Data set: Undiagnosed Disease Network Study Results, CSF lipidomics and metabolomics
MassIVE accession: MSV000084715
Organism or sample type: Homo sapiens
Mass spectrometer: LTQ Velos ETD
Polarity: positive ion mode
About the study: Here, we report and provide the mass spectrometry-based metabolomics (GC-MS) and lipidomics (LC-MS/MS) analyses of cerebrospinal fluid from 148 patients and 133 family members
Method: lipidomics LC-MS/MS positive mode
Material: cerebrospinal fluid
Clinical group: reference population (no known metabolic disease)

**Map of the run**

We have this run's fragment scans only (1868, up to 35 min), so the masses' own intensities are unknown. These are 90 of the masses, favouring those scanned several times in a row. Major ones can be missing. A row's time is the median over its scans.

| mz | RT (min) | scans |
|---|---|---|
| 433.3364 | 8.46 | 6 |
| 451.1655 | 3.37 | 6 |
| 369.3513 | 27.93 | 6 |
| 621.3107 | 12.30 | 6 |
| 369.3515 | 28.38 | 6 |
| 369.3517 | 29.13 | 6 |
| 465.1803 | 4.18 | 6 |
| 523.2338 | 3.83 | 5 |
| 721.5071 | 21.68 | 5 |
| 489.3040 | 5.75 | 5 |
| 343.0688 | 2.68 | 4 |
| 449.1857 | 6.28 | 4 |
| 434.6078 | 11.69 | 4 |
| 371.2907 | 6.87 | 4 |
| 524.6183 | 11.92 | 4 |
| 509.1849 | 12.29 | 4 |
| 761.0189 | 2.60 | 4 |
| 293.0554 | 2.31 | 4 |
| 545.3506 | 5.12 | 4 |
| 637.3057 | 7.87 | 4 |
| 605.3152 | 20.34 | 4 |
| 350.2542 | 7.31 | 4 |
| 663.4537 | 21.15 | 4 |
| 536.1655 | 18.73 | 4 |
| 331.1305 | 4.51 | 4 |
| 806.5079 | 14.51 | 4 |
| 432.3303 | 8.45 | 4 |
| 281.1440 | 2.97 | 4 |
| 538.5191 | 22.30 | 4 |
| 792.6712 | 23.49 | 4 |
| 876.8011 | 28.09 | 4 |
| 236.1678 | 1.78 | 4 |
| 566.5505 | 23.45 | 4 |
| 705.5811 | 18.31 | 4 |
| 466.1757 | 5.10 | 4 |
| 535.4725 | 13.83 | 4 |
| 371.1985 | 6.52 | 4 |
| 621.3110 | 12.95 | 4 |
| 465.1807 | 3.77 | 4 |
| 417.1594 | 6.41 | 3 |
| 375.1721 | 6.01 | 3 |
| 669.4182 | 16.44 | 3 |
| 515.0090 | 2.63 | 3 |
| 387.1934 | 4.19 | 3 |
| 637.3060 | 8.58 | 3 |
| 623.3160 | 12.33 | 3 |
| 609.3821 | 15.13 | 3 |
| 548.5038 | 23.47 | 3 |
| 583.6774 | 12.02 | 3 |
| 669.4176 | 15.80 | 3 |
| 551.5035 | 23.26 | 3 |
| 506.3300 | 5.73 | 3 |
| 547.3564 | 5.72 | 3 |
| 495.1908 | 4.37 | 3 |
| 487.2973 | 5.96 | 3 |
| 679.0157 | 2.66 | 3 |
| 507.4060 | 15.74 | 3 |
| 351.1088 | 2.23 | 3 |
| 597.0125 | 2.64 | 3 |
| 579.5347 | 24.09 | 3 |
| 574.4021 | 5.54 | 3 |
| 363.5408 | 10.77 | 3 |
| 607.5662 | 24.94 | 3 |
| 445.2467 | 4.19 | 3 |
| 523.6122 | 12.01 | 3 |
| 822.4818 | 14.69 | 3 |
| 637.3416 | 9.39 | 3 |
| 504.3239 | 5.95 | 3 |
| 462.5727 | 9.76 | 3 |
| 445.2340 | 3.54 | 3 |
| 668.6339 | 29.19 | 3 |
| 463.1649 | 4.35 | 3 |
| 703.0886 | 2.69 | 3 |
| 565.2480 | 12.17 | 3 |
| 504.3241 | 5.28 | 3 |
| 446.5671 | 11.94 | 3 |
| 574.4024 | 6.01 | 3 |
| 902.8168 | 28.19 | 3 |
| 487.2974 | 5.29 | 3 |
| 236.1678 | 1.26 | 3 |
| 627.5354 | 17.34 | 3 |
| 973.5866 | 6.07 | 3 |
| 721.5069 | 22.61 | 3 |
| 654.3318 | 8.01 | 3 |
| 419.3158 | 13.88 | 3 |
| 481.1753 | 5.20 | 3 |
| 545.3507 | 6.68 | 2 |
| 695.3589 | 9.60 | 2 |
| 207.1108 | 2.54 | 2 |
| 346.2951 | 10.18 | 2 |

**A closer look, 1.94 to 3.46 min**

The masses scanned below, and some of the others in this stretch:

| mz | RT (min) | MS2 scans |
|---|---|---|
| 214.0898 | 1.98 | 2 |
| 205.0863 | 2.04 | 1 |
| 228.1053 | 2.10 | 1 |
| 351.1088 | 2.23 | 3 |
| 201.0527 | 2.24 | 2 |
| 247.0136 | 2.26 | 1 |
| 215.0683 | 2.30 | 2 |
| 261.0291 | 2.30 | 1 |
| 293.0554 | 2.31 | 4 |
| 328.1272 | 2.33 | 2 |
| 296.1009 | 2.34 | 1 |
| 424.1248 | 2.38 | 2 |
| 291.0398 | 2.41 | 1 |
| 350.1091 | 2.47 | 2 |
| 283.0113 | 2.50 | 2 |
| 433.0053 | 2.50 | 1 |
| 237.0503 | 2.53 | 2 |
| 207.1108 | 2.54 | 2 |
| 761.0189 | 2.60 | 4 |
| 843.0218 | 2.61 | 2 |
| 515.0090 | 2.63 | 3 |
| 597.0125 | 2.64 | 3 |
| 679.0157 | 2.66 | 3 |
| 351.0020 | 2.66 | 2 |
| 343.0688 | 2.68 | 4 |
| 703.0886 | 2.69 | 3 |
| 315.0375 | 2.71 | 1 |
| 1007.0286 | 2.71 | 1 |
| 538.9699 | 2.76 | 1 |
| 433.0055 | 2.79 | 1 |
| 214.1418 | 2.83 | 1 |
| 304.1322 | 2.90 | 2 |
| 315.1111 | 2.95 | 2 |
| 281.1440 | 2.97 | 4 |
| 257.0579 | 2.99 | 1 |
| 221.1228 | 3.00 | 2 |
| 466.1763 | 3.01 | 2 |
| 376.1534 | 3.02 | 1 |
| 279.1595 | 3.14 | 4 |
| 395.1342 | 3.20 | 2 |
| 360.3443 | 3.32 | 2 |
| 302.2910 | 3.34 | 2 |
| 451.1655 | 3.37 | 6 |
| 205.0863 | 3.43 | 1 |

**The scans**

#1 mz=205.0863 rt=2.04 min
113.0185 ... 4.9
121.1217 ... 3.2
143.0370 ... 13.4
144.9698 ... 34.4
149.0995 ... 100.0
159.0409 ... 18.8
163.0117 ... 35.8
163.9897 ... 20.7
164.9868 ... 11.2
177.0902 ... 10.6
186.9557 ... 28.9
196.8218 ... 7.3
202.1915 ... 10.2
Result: Tentative composition C12H13O3+. A better scan would help confirm this. Much of the strong signal is not assigned to this ion.

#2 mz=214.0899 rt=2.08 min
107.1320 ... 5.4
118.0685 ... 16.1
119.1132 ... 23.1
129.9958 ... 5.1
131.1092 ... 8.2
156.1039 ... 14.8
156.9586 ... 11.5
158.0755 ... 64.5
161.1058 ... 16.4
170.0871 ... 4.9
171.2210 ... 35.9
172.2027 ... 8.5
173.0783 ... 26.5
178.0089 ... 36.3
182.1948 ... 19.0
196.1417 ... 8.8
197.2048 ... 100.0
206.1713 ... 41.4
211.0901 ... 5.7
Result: Tentative composition C10H16NO2S+. A better scan would help confirm this. Much of the strong signal is not assigned to this ion.

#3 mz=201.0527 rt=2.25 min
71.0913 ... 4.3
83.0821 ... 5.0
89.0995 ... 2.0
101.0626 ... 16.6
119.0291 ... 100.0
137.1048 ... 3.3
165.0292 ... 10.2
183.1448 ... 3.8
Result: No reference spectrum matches. Candidate ion formulas, none certain: C10H8F3O+, score 0.09.

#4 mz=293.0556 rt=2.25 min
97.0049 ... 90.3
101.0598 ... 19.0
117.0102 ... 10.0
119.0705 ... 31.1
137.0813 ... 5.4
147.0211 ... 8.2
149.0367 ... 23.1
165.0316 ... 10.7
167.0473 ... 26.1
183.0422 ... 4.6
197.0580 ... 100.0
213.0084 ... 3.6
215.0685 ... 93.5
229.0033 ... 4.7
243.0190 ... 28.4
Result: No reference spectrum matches. Candidate ion formulas, none certain: C7H19O8P2+, score 0.16. Fragments with one fitting formula: 137.0813 C5H13O4+, 119.0705 C5H11O3+.

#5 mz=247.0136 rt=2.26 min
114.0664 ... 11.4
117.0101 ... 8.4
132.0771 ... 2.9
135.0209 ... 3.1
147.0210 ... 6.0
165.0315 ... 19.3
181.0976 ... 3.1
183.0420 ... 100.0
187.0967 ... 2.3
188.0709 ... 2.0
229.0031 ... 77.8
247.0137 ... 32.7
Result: Ion C5H13O7P2+, likely [M+H]+ of C5H12O7P2; structure open.

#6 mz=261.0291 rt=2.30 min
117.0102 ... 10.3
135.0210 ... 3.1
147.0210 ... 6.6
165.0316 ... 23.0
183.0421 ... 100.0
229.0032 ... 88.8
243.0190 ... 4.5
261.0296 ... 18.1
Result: Reads as metal adduct ion. Confidence 0.72.

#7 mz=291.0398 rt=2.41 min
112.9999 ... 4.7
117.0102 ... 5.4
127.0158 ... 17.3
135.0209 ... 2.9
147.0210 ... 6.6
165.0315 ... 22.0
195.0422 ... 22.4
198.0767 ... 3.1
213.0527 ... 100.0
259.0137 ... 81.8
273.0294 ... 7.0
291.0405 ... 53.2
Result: Reads as metal adduct ion. Confidence 0.50.

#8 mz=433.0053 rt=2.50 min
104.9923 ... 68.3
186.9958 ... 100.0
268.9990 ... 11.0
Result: Probably not a sample metabolite as such: salt cluster ion, C10H15O10Na6+. Confidence 0.87.

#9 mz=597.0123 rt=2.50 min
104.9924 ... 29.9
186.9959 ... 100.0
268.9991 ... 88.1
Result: Probably not a sample metabolite as such: salt cluster ion, C14H21O14Na8+. Confidence 0.94.

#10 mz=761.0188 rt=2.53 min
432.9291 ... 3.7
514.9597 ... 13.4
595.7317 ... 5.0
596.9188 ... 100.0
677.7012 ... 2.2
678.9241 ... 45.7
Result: Probably not a sample metabolite as such: salt cluster ion, C18H27O18Na10+. A better scan would help confirm this. Confidence 0.84.

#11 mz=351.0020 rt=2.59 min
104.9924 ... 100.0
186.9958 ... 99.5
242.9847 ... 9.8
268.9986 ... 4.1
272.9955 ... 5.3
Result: Probably not a sample metabolite as such: salt cluster ion, C8H12O8Na5+. Confidence 0.97.

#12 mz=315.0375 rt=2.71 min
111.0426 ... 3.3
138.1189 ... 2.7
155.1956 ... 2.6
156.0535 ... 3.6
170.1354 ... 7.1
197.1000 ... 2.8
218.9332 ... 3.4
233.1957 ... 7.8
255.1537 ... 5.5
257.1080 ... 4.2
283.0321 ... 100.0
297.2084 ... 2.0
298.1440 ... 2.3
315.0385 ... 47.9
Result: Tentative composition C7H18NaO8P2+. A better scan would help confirm this. Much of the strong signal is not assigned to this ion.

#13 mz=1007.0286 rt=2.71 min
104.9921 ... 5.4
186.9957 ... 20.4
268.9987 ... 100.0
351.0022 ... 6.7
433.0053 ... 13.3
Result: Probably not a sample metabolite as such: salt cluster ion, C24H36O24Na13+. Confidence 0.54.

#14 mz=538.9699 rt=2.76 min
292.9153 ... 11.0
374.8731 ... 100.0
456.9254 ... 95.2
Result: Reads as inorganic or metal-containing ion. Confidence 0.65.

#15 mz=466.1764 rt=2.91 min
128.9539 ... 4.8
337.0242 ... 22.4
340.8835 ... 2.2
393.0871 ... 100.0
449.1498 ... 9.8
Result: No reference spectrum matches. Candidate ion formulas, none certain: C28H24N3O4+, score 0.77. The first would be C28H23N3O4 as [M+H]+. If C28H24N3O4+: peaks explained: 449.1498 C28H21N2O4+, 393.0871 C24H13N2O4+.

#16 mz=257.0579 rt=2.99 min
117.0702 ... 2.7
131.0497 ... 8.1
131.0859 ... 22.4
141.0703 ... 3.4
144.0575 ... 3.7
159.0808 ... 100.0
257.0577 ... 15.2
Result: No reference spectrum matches. Candidate ion formulas, none certain: C12H14ClO4+, score 0.17; C11H14O5P+, score 0.15. Precursor loses H3PO4 to 159.0808. Fragments with one fitting formula: 131.0859 C10H11+.

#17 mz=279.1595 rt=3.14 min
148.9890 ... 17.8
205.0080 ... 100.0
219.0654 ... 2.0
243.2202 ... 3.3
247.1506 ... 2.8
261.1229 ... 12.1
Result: Ion formula C16H23O4+; adduct and structure open. A better scan would help confirm this. Much of the strong signal is not assigned to this ion.

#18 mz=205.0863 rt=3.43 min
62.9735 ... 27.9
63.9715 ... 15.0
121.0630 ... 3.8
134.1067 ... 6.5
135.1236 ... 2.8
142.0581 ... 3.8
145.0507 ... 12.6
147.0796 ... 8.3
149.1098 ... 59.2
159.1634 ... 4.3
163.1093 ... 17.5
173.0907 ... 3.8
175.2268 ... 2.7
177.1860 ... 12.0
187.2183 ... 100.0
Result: Tentative composition C12H13O3+. A better scan would help confirm this. Much of the strong signal is not assigned to this ion.

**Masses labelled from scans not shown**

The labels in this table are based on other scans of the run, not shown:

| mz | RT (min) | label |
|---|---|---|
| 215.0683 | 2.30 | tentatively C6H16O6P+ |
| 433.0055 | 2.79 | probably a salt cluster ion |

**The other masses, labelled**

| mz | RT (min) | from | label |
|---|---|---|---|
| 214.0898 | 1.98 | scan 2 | tentatively C10H16NO2S+ (the spectrum may be mixed) |
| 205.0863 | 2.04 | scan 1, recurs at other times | tentatively C12H13O3+ (the spectrum may be mixed) (perhaps background, or a peak's tail) |
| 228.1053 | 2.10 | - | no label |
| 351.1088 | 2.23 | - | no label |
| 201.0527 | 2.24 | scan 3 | no label |
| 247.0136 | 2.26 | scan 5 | probably C5H12O7P2 [M+H]+ |
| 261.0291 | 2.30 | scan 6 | probably a metal adduct ion |
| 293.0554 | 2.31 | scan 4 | no label |
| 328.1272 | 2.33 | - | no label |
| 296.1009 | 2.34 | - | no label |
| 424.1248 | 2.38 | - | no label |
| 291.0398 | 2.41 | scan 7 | probably a metal adduct ion |
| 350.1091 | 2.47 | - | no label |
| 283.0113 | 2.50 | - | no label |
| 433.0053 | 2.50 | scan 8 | probably a salt cluster ion |
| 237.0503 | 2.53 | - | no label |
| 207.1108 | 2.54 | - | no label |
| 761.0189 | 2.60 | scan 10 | probably a salt cluster ion |
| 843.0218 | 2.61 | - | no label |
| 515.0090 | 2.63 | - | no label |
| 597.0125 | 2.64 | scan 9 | probably a salt cluster ion |
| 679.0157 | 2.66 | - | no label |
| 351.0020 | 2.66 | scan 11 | probably a salt cluster ion |
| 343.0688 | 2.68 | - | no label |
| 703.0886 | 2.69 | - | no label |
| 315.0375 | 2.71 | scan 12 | tentatively C7H18NaO8P2+ (the spectrum may be mixed) |
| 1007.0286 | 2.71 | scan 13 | probably a salt cluster ion |
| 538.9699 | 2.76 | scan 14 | probably an inorganic or metal-containing ion |
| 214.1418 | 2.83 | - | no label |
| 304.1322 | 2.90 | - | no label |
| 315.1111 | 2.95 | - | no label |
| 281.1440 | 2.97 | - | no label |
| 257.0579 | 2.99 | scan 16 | no label |
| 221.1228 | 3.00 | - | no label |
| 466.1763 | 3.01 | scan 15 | no label |
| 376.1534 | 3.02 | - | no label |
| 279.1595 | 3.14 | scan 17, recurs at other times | probably C16H23O4+ (the spectrum may be mixed) (perhaps background, or a peak's tail) |
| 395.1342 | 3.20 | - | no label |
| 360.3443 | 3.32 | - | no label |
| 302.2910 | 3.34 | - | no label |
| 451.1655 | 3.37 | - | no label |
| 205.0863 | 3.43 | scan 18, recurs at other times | tentatively C12H13O3+ (the spectrum may be mixed) (perhaps background, or a peak's tail) |